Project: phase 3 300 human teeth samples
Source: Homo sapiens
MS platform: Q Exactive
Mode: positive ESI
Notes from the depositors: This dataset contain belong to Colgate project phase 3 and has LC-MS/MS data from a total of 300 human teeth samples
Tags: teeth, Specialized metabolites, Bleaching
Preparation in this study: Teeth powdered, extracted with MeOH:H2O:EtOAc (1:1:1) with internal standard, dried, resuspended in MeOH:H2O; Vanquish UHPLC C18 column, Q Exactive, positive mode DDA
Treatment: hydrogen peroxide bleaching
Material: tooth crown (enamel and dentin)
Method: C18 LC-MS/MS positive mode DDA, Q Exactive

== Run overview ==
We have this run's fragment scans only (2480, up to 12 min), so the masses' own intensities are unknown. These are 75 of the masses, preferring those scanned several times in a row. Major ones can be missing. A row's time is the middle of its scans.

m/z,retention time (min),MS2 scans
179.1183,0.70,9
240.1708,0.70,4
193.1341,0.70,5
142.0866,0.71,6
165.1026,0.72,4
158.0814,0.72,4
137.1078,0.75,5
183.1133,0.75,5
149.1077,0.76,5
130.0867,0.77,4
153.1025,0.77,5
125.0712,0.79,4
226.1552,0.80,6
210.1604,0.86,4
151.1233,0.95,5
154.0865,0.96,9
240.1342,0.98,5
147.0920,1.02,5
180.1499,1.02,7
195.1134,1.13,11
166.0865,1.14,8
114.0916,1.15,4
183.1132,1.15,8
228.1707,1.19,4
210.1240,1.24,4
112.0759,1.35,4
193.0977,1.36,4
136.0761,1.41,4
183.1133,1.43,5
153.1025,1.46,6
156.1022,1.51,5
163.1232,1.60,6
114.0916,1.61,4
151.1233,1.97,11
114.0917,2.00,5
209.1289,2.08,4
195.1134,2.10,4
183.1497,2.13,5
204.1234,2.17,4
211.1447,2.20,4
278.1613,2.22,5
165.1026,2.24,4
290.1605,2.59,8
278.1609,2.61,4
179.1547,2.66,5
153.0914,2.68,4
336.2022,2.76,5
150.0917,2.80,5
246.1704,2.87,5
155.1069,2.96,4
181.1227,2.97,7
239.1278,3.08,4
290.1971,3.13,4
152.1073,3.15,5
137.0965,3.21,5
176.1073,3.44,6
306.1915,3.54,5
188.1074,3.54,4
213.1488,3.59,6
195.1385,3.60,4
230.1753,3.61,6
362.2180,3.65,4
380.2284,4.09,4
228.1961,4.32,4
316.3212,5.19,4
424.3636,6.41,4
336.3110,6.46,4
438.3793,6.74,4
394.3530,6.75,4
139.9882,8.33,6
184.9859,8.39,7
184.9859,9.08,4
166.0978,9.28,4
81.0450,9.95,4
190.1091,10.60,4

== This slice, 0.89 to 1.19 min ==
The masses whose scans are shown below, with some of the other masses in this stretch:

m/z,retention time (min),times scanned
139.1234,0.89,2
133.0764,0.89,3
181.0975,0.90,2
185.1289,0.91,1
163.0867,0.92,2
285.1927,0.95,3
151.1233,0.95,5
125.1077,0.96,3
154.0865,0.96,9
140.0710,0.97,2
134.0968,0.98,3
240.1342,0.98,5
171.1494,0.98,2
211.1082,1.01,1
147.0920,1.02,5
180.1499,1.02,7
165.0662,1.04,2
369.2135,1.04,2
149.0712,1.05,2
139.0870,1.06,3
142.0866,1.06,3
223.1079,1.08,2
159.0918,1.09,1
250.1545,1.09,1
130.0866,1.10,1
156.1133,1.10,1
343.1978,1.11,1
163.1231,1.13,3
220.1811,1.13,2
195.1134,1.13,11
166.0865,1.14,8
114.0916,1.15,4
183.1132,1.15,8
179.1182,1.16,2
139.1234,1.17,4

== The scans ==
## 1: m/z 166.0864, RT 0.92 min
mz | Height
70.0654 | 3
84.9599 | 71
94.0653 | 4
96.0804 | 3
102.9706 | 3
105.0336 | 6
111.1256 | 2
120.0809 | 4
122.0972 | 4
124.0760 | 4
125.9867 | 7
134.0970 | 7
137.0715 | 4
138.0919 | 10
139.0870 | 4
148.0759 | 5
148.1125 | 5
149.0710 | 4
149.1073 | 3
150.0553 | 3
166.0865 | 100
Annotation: Ion formula C9H12NO2+; adduct and structure open.

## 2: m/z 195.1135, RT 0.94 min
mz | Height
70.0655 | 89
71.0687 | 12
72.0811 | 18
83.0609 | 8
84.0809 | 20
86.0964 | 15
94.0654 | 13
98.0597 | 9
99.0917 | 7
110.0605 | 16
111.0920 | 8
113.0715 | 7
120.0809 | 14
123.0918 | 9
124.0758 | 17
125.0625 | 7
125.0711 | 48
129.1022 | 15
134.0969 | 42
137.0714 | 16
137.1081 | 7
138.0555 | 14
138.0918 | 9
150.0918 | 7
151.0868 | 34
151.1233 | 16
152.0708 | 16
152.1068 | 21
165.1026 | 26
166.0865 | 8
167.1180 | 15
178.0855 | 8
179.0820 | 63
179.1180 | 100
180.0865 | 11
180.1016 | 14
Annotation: Best ion formula, uncertain: C10H15N2O2+. Confidence 0.78.
Assigned peaks: 70.0655: C4H8N+; 72.0811: C4H10N+; 83.0609: C4H7N2+; 84.0809: C5H10N+; 86.0964: C5H12N+; 94.0654: C6H8N+; 98.0597: C5H8NO+; 99.0917: C5H11N2+; 110.0605: C6H8NO+; 111.0920: C6H11N2+; 113.0715: C5H9N2O+; 120.0809: C8H10N+; 124.0758: C7H10NO+; 125.0711: C6H9N2O+; 129.1022: C6H13N2O+; 134.0969: C9H12N+; 137.0714: C7H9N2O+; 137.1081: C8H13N2+; 138.0555: C7H8NO2+; 138.0918: C8H12NO+; 150.0918: C9H12NO+; 151.0868: C8H11N2O+; 151.1233: C9H15N2+; 152.0708: C8H10NO2+; 152.1068: C9H14NO+; 165.1026: C9H13N2O+; 166.0865: C9H12NO2+; 167.1180: C9H15N2O+; 179.0820: C9H11N2O2+

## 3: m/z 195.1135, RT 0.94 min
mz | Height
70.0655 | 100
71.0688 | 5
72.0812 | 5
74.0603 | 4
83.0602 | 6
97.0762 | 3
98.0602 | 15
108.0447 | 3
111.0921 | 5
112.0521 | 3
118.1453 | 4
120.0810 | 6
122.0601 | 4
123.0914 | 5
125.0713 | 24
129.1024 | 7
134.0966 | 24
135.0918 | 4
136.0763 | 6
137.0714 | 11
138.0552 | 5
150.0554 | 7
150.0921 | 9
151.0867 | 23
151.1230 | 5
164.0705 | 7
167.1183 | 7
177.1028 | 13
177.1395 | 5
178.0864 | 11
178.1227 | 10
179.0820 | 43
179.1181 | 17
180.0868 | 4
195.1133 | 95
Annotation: Ion formula C10H15N2O2+; adduct and structure open. Confidence 0.91.
Assigned peaks: 70.0655: C4H8N+; 72.0812: C4H10N+; 83.0602: C4H7N2+; 98.0602: C5H8NO+; 111.0921: C6H11N2+; 120.0810: C8H10N+; 125.0713: C6H9N2O+; 129.1024: C6H13N2O+; 134.0966: C9H12N+; 136.0763: C8H10NO+; 137.0714: C7H9N2O+; 138.0552: C7H8NO2+; 150.0554: C8H8NO2+; 150.0921: C9H12NO+; 151.0867: C8H11N2O+; 151.1230: C9H15N2+; 164.0705: C9H10NO2+; 167.1183: C9H15N2O+; 177.1028: C10H13N2O+; 178.0864: C10H12NO2+; 179.0820: C9H11N2O2+; 195.1133: C10H15N2O2+ precursor

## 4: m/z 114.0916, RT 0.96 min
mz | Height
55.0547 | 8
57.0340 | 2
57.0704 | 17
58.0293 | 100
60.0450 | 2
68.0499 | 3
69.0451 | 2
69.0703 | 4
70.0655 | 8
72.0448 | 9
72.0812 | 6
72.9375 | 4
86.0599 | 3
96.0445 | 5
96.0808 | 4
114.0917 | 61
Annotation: Ion C6H12NO+, likely [M+H]+ of C6H11NO; structure open. Confidence 0.73.
Assigned peaks: 55.0547: C4H7+; 57.0704: C4H9+; 58.0293: C2H4NO+; 70.0655: C4H8N+; 72.0448: C3H6NO+; 72.0812: C4H10N+; 114.0917: C6H12NO+ precursor

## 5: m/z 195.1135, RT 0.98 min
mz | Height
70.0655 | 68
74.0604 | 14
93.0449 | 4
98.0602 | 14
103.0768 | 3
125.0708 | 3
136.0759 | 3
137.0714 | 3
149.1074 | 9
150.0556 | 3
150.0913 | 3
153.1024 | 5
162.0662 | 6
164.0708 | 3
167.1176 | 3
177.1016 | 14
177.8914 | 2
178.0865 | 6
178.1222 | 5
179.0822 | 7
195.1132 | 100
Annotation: Tentatively O=C1C2CCCN2C(=O)C2CCCN12 or a related isomer (C10H14N2O2, [M+H]+). Confidence 0.51.
Assigned peaks: 70.0655: C4H8N+; 74.0604: C3H8NO+; 93.0449: C5H5N2+; 98.0602: C5H8NO+; 125.0708: C6H9N2O+; 137.0714: C7H9N2O+; 149.1074: C9H13N2+; 150.0556: C8H8NO2+; 150.0913: C9H12NO+; 153.1024: C8H13N2O+; 164.0708: C9H10NO2+; 167.1176: C9H15N2O+; 178.0865: C10H12NO2+; 179.0822: C9H11N2O2+; 195.1132: C10H15N2O2+ precursor

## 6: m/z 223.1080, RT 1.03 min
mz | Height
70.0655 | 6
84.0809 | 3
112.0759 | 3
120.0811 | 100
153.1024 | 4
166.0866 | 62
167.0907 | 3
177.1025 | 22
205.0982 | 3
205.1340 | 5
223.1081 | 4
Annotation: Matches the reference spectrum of Glycyl-L-phenylalanine. Formula C11H14N2O3, ion [M+H]+, structure NCC(=O)NC(Cc1ccccc1)C(=O)O.
Assigned peaks: 120.0811: C8H10N+ phenylalanine immonium; 166.0866: C9H12NO2+ from *NC(Cc1ccccc1)C(=O)O; 177.1025: C10H13N2O+; 205.0982: C11H13N2O2+; 223.1081: C11H15N2O3+ precursor

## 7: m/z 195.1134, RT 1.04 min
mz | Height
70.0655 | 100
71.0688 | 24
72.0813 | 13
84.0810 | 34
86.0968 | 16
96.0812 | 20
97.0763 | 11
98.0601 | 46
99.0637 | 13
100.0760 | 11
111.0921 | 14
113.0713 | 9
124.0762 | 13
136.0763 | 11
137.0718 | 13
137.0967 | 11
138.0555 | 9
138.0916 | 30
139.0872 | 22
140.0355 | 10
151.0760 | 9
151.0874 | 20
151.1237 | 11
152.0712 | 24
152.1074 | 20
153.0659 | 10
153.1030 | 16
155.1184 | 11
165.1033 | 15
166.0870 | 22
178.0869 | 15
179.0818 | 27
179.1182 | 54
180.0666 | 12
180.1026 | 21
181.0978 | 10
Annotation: Best ion formula, uncertain: C10H15N2O2+. Confidence 0.75.
Assigned peaks: 70.0655: C4H8N+; 72.0813: C4H10N+; 84.0810: C5H10N+; 86.0968: C5H12N+; 96.0812: C6H10N+; 97.0763: C5H9N2+; 98.0601: C5H8NO+; 100.0760: C5H10NO+; 111.0921: C6H11N2+; 113.0713: C5H9N2O+; 124.0762: C7H10NO+; 136.0763: C8H10NO+; 137.0718: C7H9N2O+; 137.0967: C9H13O+; 138.0555: C7H8NO2+; 138.0916: C8H12NO+; 139.0872: C7H11N2O+; 151.0760: C9H11O2+; 151.0874: C8H11N2O+; 151.1237: C9H15N2+; 152.0712: C8H10NO2+; 152.1074: C9H14NO+; 153.0659: C7H9N2O2+; 153.1030: C8H13N2O+; 165.1033: C9H13N2O+; 166.0870: C9H12NO2+; 178.0869: C10H12NO2+; 179.0818: C9H11N2O2+; 181.0978: C9H13N2O2+

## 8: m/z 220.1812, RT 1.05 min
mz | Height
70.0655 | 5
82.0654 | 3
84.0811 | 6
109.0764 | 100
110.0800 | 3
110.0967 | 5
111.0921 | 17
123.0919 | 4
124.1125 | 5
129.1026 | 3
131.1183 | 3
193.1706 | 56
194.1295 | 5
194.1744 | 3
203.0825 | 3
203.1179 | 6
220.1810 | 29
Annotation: Best ion formula, uncertain: C13H22N3+. Confidence 0.70.
Assigned peaks: 70.0655: C4H8N+; 84.0811: C5H10N+; 109.0764: C6H9N2+; 110.0967: C7H12N+; 111.0921: C6H11N2+; 124.1125: C8H14N+; 193.1706: C12H21N2+; 220.1810: C13H22N3+ precursor

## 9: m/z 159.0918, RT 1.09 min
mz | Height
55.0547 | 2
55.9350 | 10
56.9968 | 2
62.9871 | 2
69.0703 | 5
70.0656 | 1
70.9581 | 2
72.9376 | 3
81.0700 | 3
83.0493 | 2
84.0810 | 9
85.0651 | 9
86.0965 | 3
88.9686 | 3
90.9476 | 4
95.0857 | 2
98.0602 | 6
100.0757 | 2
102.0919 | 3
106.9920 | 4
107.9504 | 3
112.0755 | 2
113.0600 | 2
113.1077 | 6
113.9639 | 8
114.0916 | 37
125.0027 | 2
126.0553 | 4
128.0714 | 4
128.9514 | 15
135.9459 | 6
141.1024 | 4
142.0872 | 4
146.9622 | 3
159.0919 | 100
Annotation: Best ion formula, uncertain: C10H11N2+. This scan alone may not settle the call.

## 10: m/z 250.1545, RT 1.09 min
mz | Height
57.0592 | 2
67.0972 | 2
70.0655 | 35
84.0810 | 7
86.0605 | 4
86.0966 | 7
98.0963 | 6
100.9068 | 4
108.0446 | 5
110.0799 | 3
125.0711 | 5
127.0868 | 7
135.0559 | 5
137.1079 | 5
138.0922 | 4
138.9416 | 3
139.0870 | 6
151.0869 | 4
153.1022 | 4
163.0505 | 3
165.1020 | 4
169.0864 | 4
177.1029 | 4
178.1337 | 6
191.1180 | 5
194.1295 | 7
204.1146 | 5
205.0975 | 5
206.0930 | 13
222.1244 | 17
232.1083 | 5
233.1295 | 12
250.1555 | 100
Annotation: Neutral losses: C2H4 to 222.1244, C2H7N to 205.0975. Candidate ion formulas, none certain: C13H20N3O2+ 0.88. Assuming C13H20N3O2+: fragments: 233.1295 C13H17N2O2+, 222.1244 C11H16N3O2+, 206.0930 C10H12N3O2+, 205.0975 C11H13N2O2+, 194.1295 C10H16N3O+, 191.1180 C11H15N2O+, 178.1337 C10H16N3+, 177.1029 C10H13N2O+, 165.1020 C9H13N2O+, 163.0505 C8H7N2O2+, 153.1022 C8H13N2O+, 151.0869 C8H11N2O+, 139.0870 C7H11N2O+, 138.0922 C8H12NO+, 137.1079 C8H13N2+, 135.0559 C7H7N2O+, 127.0868 C6H11N2O+, 125.0711 C6H9N2O+, 108.0446 C6H6NO+, 98.0963 C6H12N+, 86.0966 C5H12N+, 86.0605 C4H8NO+, 84.0810 C5H10N+, 70.0655 C4H8N+. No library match.

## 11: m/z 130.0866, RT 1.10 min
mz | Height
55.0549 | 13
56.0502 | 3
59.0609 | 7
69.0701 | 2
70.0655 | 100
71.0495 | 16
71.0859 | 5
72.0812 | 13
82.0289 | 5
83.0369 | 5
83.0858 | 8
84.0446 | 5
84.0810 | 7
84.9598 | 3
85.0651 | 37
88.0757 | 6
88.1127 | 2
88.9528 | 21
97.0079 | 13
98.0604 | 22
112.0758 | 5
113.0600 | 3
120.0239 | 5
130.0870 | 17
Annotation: Ion formula C6H12NO2+; adduct and structure open. Confidence 1.00.
Assigned peaks: 55.0549: C4H7+; 70.0655: C4H8N+; 71.0495: C4H7O+; 71.0859: C5H11+; 72.0812: C4H10N+; 82.0289: C4H4NO+; 84.0446: C4H6NO+; 84.0810: C5H10N+; 85.0651: C5H9O+; 88.0757: C4H10NO+; 98.0604: C5H8NO+; 112.0758: C6H10NO+; 130.0870: C6H12NO2+ precursor

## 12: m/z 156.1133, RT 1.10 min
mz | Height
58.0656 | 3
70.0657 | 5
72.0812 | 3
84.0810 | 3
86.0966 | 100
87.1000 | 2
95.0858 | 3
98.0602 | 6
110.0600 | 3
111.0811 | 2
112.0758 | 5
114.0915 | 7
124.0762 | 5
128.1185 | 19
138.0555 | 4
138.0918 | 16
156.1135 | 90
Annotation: Ion C7H14N3O+, likely [M+H]+ of C7H13N3O; structure open. Confidence 0.94.
Possible structures for C7H13N3O [M+H]+ (probability): 2-amino-4-(2-methylpropyl)-1,4-dihydroimidazol-5-one, CC(C)CC1N=C(N)NC1=O: 0.23; 2-amino-4-butyl-1,4-dihydroimidazol-5-one, CCCCC1N=C(N)NC1=O: 0.08; 4-imino-5-(2-methylpropyl)imidazolidin-2-one, CC(C)CC1NC(=O)NC1=N: 0.04; other: 0.65
Assigned peaks: 70.0657: C4H8N+; 86.0966: C5H12N+; 98.0602: C5H8NO+; 112.0758: C6H10NO+; 114.0915: C6H12NO+; 128.1185: C6H14N3+; 156.1135: C7H14N3O+ precursor

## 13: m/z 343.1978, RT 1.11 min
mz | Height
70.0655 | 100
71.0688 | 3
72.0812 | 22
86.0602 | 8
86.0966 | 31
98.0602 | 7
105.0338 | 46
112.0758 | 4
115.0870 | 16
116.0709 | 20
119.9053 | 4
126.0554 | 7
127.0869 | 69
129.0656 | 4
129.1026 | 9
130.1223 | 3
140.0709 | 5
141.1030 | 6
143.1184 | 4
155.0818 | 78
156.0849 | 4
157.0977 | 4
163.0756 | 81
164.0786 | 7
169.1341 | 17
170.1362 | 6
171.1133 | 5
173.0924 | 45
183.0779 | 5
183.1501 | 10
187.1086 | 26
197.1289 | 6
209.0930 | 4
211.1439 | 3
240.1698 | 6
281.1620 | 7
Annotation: Ion C15H27N4O5+, likely [M+H]+ of C15H26N4O5; structure open. Confidence 0.99.
Assigned peaks: 70.0655: C4H8N+; 72.0812: C4H10N+; 86.0602: C4H8NO+; 86.0966: C5H12N+; 98.0602: C5H8NO+; 105.0338: C7H5O+; 115.0870: C5H11N2O+; 116.0709: C5H10NO2+; 126.0554: C6H8NO2+; 127.0869: C6H11N2O+; 129.1026: C6H13N2O+; 140.0709: C7H10NO2+; 141.1030: C7H13N2O+; 143.1184: C7H15N2O+; 155.0818: C7H11N2O2+; 157.0977: C7H13N2O2+; 163.0756: C10H11O2+; 169.1341: C9H17N2O+; 171.1133: C8H15N2O2+; 173.0924: C7H13N2O3+; 183.1501: C10H19N2O+; 187.1086: C8H15N2O3+; 197.1289: C10H17N2O2+; 209.0930: C10H13N2O3+; 281.1620: C13H21N4O3+

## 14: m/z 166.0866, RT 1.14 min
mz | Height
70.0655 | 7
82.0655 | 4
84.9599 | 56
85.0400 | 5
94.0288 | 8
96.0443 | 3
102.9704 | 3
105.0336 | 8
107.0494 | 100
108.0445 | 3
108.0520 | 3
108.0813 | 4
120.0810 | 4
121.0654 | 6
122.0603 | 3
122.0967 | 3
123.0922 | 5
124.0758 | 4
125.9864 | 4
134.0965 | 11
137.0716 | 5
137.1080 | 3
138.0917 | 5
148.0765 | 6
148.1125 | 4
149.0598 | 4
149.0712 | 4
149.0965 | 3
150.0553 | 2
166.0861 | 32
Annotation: Ion formula C9H12NO2+; adduct and structure open. May be an in-source fragment. Confidence 0.99.
Assigned peaks: 70.0655: C4H8N+; 94.0288: C5H4NO+; 105.0336: C7H5O+; 107.0494: C7H7O+; 121.0654: C8H9O+; 138.0917: C8H12NO+; 148.0765: C9H10NO+; 149.0598: C9H9O2+; 166.0861: C9H12NO2+ precursor

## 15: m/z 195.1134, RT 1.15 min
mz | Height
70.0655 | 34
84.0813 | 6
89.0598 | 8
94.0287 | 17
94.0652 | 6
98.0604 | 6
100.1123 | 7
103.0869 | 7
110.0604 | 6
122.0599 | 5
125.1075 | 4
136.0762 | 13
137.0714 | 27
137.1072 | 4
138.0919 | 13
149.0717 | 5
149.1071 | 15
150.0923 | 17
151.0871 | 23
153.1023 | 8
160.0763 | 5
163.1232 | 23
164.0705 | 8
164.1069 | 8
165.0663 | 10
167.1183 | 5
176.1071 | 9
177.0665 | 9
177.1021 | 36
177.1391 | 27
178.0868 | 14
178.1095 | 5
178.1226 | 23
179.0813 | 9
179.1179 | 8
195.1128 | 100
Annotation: Ion formula C10H15N2O2+; adduct and structure open. Confidence 0.91.
Possible structures for C10H14N2O2 [M+H]+ (probability): O=C1C2CCCN2C(=O)C2CCCN12: 0.18; Laccarin, CC(O)=C1C(O)=NC2C1=NCCC2C: 0.07; other: 0.75
Assigned peaks: 70.0655: C4H8N+; 84.0813: C5H10N+; 94.0287: C5H4NO+; 94.0652: C6H8N+; 98.0604: C5H8NO+; 103.0869: C4H11N2O+; 110.0604: C6H8NO+; 122.0599: C7H8NO+; 125.1075: C7H13N2+; 136.0762: C8H10NO+; 137.0714: C7H9N2O+; 137.1072: C8H13N2+; 138.0919: C8H12NO+; 149.0717: C8H9N2O+; 149.1071: C9H13N2+; 150.0923: C9H12NO+; 151.0871: C8H11N2O+; 153.1023: C8H13N2O+; 160.0763: C10H10NO+; 164.0705: C9H10NO2+; 165.0663: C8H9N2O2+; 167.1183: C9H15N2O+; 177.1021: C10H13N2O+; 178.0868: C10H12NO2+; 178.1095: C10H14N2O+•; 179.0813: C9H11N2O2+; 195.1128: C10H15N2O2+ precursor

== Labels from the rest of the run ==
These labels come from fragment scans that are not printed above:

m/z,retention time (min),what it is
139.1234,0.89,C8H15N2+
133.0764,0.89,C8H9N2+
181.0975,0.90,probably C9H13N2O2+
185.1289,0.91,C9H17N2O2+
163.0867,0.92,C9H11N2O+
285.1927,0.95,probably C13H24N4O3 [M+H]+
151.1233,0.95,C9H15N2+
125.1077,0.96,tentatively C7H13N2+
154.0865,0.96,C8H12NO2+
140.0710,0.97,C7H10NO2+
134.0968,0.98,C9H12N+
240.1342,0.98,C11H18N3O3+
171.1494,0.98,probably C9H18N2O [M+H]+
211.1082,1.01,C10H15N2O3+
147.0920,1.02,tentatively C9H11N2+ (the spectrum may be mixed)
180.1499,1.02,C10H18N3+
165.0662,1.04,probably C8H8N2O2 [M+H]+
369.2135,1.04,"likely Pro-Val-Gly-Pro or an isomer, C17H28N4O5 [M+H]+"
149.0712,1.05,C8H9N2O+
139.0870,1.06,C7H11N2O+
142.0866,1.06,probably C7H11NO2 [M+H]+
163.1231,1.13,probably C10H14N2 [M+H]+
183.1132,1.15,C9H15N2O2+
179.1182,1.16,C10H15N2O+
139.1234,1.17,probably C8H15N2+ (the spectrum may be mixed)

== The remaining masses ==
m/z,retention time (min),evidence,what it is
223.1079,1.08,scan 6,"putatively Glycyl-L-phenylalanine, C11H14N2O3 [M+H]+"
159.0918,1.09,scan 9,tentatively C10H11N2+
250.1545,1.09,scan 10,unlabelled
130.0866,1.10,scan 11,C6H12NO2+
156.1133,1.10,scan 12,probably C7H13N3O [M+H]+
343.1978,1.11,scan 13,probably C15H26N4O5 [M+H]+
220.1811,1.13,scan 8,tentatively C13H22N3+
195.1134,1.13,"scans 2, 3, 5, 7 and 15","tentatively O=C1C2CCCN2C(=O)C2CCCN12 or an isomer, C10H14N2O2 [M+H]+"
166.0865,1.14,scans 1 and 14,probably C9H12NO2+
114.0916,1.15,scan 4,probably C6H11NO [M+H]+